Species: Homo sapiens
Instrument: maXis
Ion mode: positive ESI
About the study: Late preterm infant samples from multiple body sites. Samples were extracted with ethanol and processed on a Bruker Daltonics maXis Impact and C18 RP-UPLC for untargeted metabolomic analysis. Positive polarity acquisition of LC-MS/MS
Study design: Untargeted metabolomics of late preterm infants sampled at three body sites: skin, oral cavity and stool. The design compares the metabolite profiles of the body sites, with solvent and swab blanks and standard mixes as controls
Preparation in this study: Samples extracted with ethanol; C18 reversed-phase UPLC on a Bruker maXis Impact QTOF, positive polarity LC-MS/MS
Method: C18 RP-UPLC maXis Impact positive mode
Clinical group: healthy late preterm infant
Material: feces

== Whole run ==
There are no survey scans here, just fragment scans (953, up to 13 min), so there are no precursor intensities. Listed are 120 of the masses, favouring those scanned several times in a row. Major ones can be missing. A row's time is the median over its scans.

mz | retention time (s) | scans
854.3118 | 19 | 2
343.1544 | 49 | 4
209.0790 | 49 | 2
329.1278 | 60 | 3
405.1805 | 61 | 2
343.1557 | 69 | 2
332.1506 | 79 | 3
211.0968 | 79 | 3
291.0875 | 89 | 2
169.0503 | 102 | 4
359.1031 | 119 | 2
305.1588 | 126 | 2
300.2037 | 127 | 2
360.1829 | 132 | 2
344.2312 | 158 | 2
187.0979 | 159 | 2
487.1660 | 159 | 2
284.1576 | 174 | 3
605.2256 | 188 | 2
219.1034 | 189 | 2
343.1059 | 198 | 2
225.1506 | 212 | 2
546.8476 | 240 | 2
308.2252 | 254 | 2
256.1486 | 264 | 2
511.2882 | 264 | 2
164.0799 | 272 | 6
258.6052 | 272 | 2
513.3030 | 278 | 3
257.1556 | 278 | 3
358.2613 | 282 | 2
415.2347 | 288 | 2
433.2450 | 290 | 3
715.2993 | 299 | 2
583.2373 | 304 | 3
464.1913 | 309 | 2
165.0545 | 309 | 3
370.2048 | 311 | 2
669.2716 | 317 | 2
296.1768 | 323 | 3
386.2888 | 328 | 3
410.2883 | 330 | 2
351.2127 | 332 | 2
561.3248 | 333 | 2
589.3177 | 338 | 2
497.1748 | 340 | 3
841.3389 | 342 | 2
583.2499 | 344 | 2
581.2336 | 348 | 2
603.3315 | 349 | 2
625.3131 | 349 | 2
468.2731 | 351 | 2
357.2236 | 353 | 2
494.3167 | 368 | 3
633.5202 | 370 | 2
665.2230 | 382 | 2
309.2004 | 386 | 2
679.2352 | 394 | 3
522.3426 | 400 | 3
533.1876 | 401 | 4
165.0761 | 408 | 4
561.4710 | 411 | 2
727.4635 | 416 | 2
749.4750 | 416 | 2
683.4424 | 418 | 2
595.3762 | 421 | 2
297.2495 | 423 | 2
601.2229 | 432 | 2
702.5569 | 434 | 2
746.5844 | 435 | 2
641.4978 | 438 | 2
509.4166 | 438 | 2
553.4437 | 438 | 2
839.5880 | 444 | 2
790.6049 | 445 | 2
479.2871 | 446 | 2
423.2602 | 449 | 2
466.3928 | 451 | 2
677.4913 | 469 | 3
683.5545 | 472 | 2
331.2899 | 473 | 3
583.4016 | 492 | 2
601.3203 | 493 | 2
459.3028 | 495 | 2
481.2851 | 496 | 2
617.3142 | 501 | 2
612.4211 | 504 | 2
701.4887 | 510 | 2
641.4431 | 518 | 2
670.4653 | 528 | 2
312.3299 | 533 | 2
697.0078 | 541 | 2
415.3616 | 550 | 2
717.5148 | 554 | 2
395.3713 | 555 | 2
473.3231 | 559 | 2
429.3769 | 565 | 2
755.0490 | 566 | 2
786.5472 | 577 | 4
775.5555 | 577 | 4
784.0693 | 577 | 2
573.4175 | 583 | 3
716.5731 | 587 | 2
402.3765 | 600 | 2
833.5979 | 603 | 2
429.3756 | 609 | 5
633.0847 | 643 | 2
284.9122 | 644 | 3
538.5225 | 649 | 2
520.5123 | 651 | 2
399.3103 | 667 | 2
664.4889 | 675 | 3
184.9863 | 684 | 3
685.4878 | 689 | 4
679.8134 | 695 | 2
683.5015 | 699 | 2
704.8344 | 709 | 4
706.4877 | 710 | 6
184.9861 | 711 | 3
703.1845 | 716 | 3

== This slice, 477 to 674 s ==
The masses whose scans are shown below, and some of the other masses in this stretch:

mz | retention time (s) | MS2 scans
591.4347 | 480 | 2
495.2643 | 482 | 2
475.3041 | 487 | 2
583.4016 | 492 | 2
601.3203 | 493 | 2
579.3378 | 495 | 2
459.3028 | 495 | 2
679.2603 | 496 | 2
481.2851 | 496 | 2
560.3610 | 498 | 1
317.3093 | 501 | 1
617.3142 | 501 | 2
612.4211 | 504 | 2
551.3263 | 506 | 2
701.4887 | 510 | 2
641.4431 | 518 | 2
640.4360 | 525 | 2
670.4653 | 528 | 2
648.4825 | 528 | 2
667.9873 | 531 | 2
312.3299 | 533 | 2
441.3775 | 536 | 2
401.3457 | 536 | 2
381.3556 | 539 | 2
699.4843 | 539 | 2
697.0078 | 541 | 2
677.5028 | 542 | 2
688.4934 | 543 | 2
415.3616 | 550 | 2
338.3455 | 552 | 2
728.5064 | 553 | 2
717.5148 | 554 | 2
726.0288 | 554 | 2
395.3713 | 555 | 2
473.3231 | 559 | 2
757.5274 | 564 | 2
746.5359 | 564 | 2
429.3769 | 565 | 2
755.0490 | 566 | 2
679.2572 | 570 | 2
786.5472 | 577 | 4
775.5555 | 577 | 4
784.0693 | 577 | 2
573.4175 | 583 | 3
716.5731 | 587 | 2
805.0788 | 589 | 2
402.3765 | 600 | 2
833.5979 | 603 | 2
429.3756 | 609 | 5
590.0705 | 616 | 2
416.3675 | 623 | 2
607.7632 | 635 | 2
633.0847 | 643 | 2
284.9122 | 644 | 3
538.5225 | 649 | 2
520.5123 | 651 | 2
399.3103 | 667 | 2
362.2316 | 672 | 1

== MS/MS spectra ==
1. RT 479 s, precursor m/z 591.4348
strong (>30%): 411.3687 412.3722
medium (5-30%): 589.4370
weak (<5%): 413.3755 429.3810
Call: Best ion formula, uncertain: C35H59O7+. A better scan would help confirm this. (p = 0.66).
Candidates for C35H58O7 [M+H]+, with the chance of each:
18% CCC(CCC(C)C1CCC2C3C(=O)C=C4CC(OC5OC(CO)C(O)C(O)C5O)CCC4(C)C3CCC12C)C(C)C
82% not listed
Fragment ions:
411.3687 C29H47O+

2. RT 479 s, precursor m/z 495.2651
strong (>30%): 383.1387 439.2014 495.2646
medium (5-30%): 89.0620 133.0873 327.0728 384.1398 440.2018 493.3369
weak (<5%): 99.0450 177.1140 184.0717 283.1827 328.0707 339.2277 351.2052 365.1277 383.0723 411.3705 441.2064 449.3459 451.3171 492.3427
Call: Tentatively tris(4-tert-butylphenyl) phosphate, CC(C)(C)c1ccc(OP(=O)(Oc2ccc(C(C)(C)C)cc2)Oc2ccc(C(C)(C)C)cc2)cc1 (C30H39O4P, [M+H]+). (p = 0.63). Class: Organic phosphoric acids and derivatives.
Candidates for C30H39O4P [M+H]+, with the chance of each:
63% tris(4-tert-butylphenyl) phosphate, CC(C)(C)c1ccc(OP(=O)(Oc2ccc(C(C)(C)C)cc2)Oc2ccc(C(C)(C)C)cc2)cc1
4% Tris(tert-butylphenyl) phosphate, CC(C)(C)c1ccccc1OP(=O)(Oc1ccccc1C(C)(C)C)Oc1ccccc1C(C)(C)C
3% tris(3-tert-butylphenyl) phosphate, CC(C)(C)c1cccc(OP(=O)(Oc2cccc(C(C)(C)C)c2)Oc2cccc(C(C)(C)C)c2)c1
30% not listed
Fragment ions:
383.1387 C22H24O4P+
439.2014 C26H32O4P+
495.2646 C30H40O4P+ (precursor)

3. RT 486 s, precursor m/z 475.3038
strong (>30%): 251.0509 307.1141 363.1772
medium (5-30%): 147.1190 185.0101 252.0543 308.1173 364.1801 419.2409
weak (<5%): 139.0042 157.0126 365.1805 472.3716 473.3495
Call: Likely formula C28H43O4P ([M+H]+, ion C28H44O4P+). (p = 0.89). Class: Organic phosphoric acids and derivatives.
Fragment ions:
147.1190 C11H15+
307.1141 C16H20O4P+
363.1772 C20H28O4P+
419.2409 C24H36O4P+

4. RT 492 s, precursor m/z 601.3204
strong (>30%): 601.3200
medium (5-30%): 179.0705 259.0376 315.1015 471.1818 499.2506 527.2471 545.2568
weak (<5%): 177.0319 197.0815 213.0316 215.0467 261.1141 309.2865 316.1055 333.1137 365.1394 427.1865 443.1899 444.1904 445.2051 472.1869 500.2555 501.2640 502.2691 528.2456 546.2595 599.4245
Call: Best ion formula, uncertain: C28H51NaO10P+. A better scan would help confirm this. (p = 0.80).
Fragment ions:
427.1865 C19H33NaO7P+
471.1818 C20H33NaO9P+
545.2568 C24H43NaO10P+
601.3200 C28H51NaO10P+ (precursor)

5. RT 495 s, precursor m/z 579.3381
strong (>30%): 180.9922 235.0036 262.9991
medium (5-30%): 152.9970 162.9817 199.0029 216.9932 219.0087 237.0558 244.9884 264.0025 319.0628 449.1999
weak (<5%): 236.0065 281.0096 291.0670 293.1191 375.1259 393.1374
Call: Best ion formula, uncertain: C28H52O10P+. A better scan would help confirm this.

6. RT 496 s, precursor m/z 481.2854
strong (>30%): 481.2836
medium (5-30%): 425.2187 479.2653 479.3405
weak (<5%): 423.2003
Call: Best ion formula, uncertain: C32H37N2O2+. A better scan would help confirm this.

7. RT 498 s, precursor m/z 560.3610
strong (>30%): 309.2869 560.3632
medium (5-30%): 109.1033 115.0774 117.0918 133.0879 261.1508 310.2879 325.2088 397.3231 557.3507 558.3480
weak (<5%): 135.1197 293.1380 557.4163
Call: Low-mass fragments fit 115.0774 C6H11O2+, 109.1033 C8H13+.

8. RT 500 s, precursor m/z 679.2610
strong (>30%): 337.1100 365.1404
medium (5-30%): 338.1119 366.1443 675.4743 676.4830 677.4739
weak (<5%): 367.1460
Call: Formula candidates: C33H43O15+ 0.23.

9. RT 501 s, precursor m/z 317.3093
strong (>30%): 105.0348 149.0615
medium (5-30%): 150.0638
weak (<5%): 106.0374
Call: Best ion formula, uncertain: C19H41O3+. Some main peaks are unassigned, so the spectrum may be mixed.

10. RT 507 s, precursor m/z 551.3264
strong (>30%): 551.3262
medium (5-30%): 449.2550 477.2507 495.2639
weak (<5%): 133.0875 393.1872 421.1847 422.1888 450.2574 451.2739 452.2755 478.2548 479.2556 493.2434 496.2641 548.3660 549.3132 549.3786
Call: Best ion formula, uncertain: C33H44FN2O4+. A better scan would help confirm this. (p = 0.71).
Candidates for C33H43FN2O4 [M+H]+, with the chance of each:
27% Cc1nc2c(cc(C3CCC(C)(C)CC3)n2C)c(-c2cc(F)c3c(c2C)CCCO3)c1C(OC(C)(C)C)C(=O)O
73% not listed
Fragment ions:
421.1847 C26H26FO4+
477.2507 C30H34FO4+
495.2639 C29H36FN2O4+
551.3262 C33H44FN2O4+ (precursor)

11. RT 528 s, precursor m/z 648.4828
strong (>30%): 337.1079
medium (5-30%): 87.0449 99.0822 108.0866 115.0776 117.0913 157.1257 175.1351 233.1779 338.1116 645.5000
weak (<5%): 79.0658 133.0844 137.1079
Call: Low-mass fragments fit 115.0776 C6H11O2+, 87.0449 C4H7O2+.

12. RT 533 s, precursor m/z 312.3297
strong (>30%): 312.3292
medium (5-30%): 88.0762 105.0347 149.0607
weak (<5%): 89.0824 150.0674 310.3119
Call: Ion formula C20H42NO+; adduct and structure open. A better scan would help confirm this.

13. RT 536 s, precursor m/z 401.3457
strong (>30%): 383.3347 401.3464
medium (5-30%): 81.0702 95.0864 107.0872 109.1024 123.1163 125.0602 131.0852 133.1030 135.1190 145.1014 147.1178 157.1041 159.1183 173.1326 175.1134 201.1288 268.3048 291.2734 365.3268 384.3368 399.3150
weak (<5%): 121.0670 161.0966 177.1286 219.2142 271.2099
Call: Ion formula C27H45O2+; adduct and structure open. (p = 0.98). Class: Steroids and steroid derivatives. A better scan would help confirm this.
Fragment ions:
81.0702 C6H9+
95.0864 C7H11+
107.0872 C8H11+
109.1024 C8H13+
121.0670 C8H9O+
123.1163 C9H15+
125.0602 C7H9O2+
131.0852 C10H11+
133.1030 C10H13+
135.1190 C10H15+
145.1014 C11H13+
147.1178 C11H15+
159.1183 C12H15+
161.0966 C11H13O+
173.1326 C13H17+
175.1134 C12H15O+
177.1286 C12H17O+
201.1288 C14H17O+
219.2142 C16H27+
271.2099 C19H27O+
383.3347 C27H43O+
401.3464 C27H45O2+ (precursor)

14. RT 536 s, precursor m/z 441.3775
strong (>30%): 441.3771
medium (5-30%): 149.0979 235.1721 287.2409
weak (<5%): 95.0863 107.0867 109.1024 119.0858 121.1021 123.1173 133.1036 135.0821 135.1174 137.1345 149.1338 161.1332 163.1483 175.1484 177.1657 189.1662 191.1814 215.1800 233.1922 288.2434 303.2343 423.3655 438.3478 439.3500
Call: Likely 11-oxo-alpha-amyrin, CC1CCC2(C)CCC3(C)C(=CC(=O)C4C5(C)CCC(O)C(C)(C)C5CCC43C)C2C1C (C30H48O2, [M+H]+). (p = 0.72). Class: Prenol lipids.
Candidates for C30H48O2 [M+H]+, with the chance of each:
72% 11-oxo-alpha-amyrin, CC1CCC2(C)CCC3(C)C(=CC(=O)C4C5(C)CCC(O)C(C)(C)C5CCC43C)C2C1C
16% 11-oxo-beta-amyrin, CC1(C)CCC2(C)CCC3(C)C(=CC(=O)C4C5(C)CCC(O)C(C)(C)C5CCC43C)C2C1
12% not listed
Fragment ions:
95.0863 C7H11+
107.0867 C8H11+
109.1024 C8H13+
119.0858 C9H11+
121.1021 C9H13+
123.1173 C9H15+
133.1036 C10H13+
135.0821 C9H11O+
135.1174 C10H15+
137.1345 C10H17+
149.0979 C10H13O+
149.1338 C11H17+
161.1332 C12H17+
163.1483 C12H19+
175.1484 C13H19+
177.1657 C13H21+
189.1662 C14H21+
191.1814 C14H23+
215.1800 C16H23+
233.1922 C16H25O+
235.1721 C15H23O2+
287.2409 C20H31O+
303.2343 C20H31O2+
423.3655 C30H47O+
441.3771 C30H49O2+ (precursor)

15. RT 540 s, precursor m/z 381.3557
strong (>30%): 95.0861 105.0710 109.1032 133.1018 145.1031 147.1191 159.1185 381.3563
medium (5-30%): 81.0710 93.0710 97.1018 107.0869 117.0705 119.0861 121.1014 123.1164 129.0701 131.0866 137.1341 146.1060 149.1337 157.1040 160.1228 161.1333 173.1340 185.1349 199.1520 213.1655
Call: Likely formula C28H48O2 ([M+H-2H2O]+, ion C28H45+). (p = 0.72).
Fragment ions:
81.0710 C6H9+
93.0710 C7H9+
95.0861 C7H11+
97.1018 C7H13+
105.0710 C8H9+
107.0869 C8H11+
109.1032 C8H13+
117.0705 C9H9+
119.0861 C9H11+
121.1014 C9H13+
123.1164 C9H15+
129.0701 C10H9+
131.0866 C10H11+
133.1018 C10H13+
137.1341 C10H17+
145.1031 C11H13+
147.1191 C11H15+
149.1337 C11H17+
159.1185 C12H15+
161.1333 C12H17+
173.1340 C13H17+
185.1349 C14H17+
213.1655 C16H21+
381.3563 C28H45+ (precursor)

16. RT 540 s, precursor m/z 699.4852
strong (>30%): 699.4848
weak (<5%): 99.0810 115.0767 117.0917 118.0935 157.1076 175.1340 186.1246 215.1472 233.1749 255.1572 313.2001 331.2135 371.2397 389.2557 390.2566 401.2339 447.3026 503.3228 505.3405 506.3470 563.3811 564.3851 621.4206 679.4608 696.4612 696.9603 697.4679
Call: A weak lead: PC 30:4, C38H68NO8P, [M+H]+. The selected precursor is its M+1 isotope peak. (p = 0.57)

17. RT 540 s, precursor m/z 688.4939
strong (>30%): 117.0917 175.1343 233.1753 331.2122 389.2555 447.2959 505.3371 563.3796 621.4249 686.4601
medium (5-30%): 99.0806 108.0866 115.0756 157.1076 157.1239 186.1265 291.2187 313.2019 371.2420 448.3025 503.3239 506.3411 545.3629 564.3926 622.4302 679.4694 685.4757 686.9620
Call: Formula candidates: C37H71NO8P+ 0.33; C35H72NNaO8P+ 0.09.

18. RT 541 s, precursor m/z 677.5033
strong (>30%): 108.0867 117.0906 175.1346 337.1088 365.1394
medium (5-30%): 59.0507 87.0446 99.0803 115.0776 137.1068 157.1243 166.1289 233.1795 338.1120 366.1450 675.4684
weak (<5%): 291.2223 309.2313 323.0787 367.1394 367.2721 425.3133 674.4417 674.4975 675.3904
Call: Low-mass fragments fit 115.0776 C6H11O2+, 87.0446 C4H7O2+, 59.0507 C3H7O+.

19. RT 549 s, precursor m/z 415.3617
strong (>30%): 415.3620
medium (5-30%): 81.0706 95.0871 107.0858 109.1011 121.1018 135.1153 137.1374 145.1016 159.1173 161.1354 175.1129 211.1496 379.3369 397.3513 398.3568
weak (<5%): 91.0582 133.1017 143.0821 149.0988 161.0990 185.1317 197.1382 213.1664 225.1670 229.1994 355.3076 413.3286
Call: Best ion formula, uncertain: C28H47O2+. (p = 0.80). Class: Steroids and steroid derivatives.
Candidates for C28H46O2 [M+H]+, with the chance of each:
8% CC(C)CCCC(C)C1C(C=O)CC2C3CC=C4CC(O)CCC4(C)C3CCC21C
7% CC(CC=O)CCCC(C)C1CCC2C3CC=C4CC(O)CCC4(C)C3CCC12C
5% CC(C)CCCC(C)C1CC(=O)C2(C)C3=CCC4CC(O)CCC4(C)C3CCC12C
80% not listed
Fragment ions:
81.0706 C6H9+
95.0871 C7H11+
107.0858 C8H11+
109.1011 C8H13+
121.1018 C9H13+
133.1017 C10H13+
145.1016 C11H13+
159.1173 C12H15+
175.1129 C12H15O+
185.1317 C14H17+
211.1496 C16H19+
213.1664 C16H21+
225.1670 C17H21+
379.3369 C28H43+
397.3513 C28H45O+
415.3620 C28H47O2+ (precursor)

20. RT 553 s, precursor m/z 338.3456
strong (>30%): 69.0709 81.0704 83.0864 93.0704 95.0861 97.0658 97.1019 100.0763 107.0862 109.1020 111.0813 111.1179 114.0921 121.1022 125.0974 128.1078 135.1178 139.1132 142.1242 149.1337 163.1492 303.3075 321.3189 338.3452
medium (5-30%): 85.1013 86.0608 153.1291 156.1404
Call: A weak lead: FA 22:1 amide, C22H43NO, [M+H]+. (p = 0.98).
Fragment ions:
69.0709 C5H9+
81.0704 C6H9+
83.0864 C6H11+
85.1013 C6H13+
86.0608 C4H8NO+
93.0704 C7H9+
95.0861 C7H11+
97.0658 C6H9O+
97.1019 C7H13+
100.0763 C5H10NO+
107.0862 C8H11+
109.1020 C8H13+
111.0813 C7H11O+
111.1179 C8H15+
114.0921 C6H12NO+
121.1022 C9H13+
125.0974 C8H13O+
128.1078 C7H14NO+
135.1178 C10H15+
139.1132 C9H15O+
142.1242 C8H16NO+
149.1337 C11H17+
153.1291 C10H17O+
156.1404 C9H18NO+
163.1492 C12H19+
303.3075 C22H39+
321.3189 C22H41O+
338.3452 C22H44NO+ (precursor)

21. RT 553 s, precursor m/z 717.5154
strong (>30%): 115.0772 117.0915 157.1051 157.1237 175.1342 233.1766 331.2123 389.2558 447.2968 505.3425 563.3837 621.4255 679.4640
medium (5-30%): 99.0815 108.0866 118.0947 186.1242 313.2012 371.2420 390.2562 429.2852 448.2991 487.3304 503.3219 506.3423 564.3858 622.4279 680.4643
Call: Unassigned.

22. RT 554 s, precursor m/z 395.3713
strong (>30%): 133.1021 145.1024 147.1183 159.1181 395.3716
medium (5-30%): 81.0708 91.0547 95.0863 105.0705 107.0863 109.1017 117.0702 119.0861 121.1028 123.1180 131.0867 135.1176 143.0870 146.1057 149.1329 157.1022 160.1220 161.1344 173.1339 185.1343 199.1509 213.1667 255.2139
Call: Best ion formula, uncertain: C29H47+. (p = 0.88). Class: Steroids and steroid derivatives.
Candidates, with the chance of each:
19% Ikshusterol, CCC(CCC(C)C1CCC2C3C(O)C=C4CC(O)CCC4(C)C3CCC12C)C(C)C as [M+H-2H2O]+
4% Stigmast-4-ene-3,6-diol, CCC(CCC(C)C1CCC2C3CC(O)C4=CC(O)CCC4(C)C3CCC12C)C(C)C as [M+H-2H2O]+
4% CCC(CCC(C)C1CCC2C3C=CC4=CC=CCC4(C)C3CCC12C)C(C)C as [M+H]+
73% not listed
Fragment ions:
81.0708 C6H9+
91.0547 C7H7+
95.0863 C7H11+
105.0705 C8H9+
107.0863 C8H11+
109.1017 C8H13+
117.0702 C9H9+
119.0861 C9H11+
121.1028 C9H13+
123.1180 C9H15+
131.0867 C10H11+
133.1021 C10H13+
135.1176 C10H15+
143.0870 C11H11+
145.1024 C11H13+
147.1183 C11H15+
149.1329 C11H17+
157.1022 C12H13+
159.1181 C12H15+
161.1344 C12H17+
173.1339 C13H17+
185.1343 C14H17+
199.1509 C15H19+
213.1667 C16H21+
255.2139 C19H27+
395.3716 C29H47+ (precursor)

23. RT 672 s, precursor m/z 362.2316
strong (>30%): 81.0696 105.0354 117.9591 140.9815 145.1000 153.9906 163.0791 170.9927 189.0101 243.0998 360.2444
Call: Best ion formula, uncertain: C21H32NO4+. A better scan would help confirm this. Some main peaks are unassigned, so the spectrum may be mixed.

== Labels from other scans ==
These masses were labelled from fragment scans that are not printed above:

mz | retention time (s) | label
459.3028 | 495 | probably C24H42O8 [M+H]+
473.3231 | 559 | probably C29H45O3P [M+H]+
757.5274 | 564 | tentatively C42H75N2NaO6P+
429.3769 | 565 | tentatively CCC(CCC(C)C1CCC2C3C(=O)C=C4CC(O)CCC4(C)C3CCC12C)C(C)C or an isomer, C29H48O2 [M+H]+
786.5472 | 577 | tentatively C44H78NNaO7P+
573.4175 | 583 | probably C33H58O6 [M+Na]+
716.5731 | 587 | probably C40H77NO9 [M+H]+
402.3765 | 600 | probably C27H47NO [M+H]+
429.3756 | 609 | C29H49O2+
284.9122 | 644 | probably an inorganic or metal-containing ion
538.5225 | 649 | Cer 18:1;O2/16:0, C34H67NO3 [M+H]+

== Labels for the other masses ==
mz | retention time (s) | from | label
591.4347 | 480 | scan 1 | tentatively C35H59O7+
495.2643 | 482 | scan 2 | tentatively tris(4-tert-butylphenyl) phosphate, C30H39O4P [M+H]+, usually a lab contaminant
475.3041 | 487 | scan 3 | probably C28H43O4P [M+H]+
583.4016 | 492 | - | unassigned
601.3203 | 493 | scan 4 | tentatively C28H51NaO10P+
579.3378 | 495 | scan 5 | tentatively C28H52O10P+
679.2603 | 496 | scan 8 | unassigned
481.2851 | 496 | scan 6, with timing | tentatively C32H37N2O2+, though it may just be [M+Na]+ of the molecule that gives 459.3028 (C24H42O8)
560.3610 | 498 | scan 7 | unassigned
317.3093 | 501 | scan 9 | tentatively C19H41O3+ (the spectrum may be mixed)
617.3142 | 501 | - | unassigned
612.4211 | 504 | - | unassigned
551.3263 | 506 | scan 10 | tentatively C33H44FN2O4+
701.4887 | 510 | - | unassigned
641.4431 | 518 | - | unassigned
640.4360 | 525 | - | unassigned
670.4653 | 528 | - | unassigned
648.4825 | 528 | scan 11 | unassigned
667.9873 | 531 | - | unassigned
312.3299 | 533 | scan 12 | probably C20H42NO+
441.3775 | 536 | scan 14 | likely 11-oxo-alpha-amyrin, C30H48O2 [M+H]+
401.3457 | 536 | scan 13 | probably C27H45O2+
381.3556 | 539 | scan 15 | probably C28H48O2 [M+H-2H2O]+
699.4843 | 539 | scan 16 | perhaps an isotope peak of C38H69NO8P+
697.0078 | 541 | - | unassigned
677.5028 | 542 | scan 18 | unassigned
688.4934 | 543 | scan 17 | unassigned
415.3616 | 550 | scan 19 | tentatively C28H47O2+
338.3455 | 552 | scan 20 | tentatively FA 22:1 amide, C22H43NO [M+H]+, usually a lab contaminant
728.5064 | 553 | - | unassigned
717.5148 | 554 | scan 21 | unassigned
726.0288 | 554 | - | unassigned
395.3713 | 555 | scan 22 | tentatively C29H47+
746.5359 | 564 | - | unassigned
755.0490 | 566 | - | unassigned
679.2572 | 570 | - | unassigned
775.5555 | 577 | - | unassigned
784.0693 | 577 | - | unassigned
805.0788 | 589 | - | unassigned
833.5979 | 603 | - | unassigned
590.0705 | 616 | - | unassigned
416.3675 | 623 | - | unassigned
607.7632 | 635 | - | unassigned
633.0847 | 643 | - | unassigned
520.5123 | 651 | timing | probably [M+H-H2O]+ of the molecule that gives 538.5225 (Cer 18:1;O2/16:0)
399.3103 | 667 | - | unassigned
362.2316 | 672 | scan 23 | tentatively C21H32NO4+ (the spectrum may be mixed)

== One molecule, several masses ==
- At 649 s, 2 masses probably come from one molecule, Cer 18:1;O2/16:0 (C34H67NO3): 538.5225 [M+H]+ and 520.5123 [M+H-H2O]+.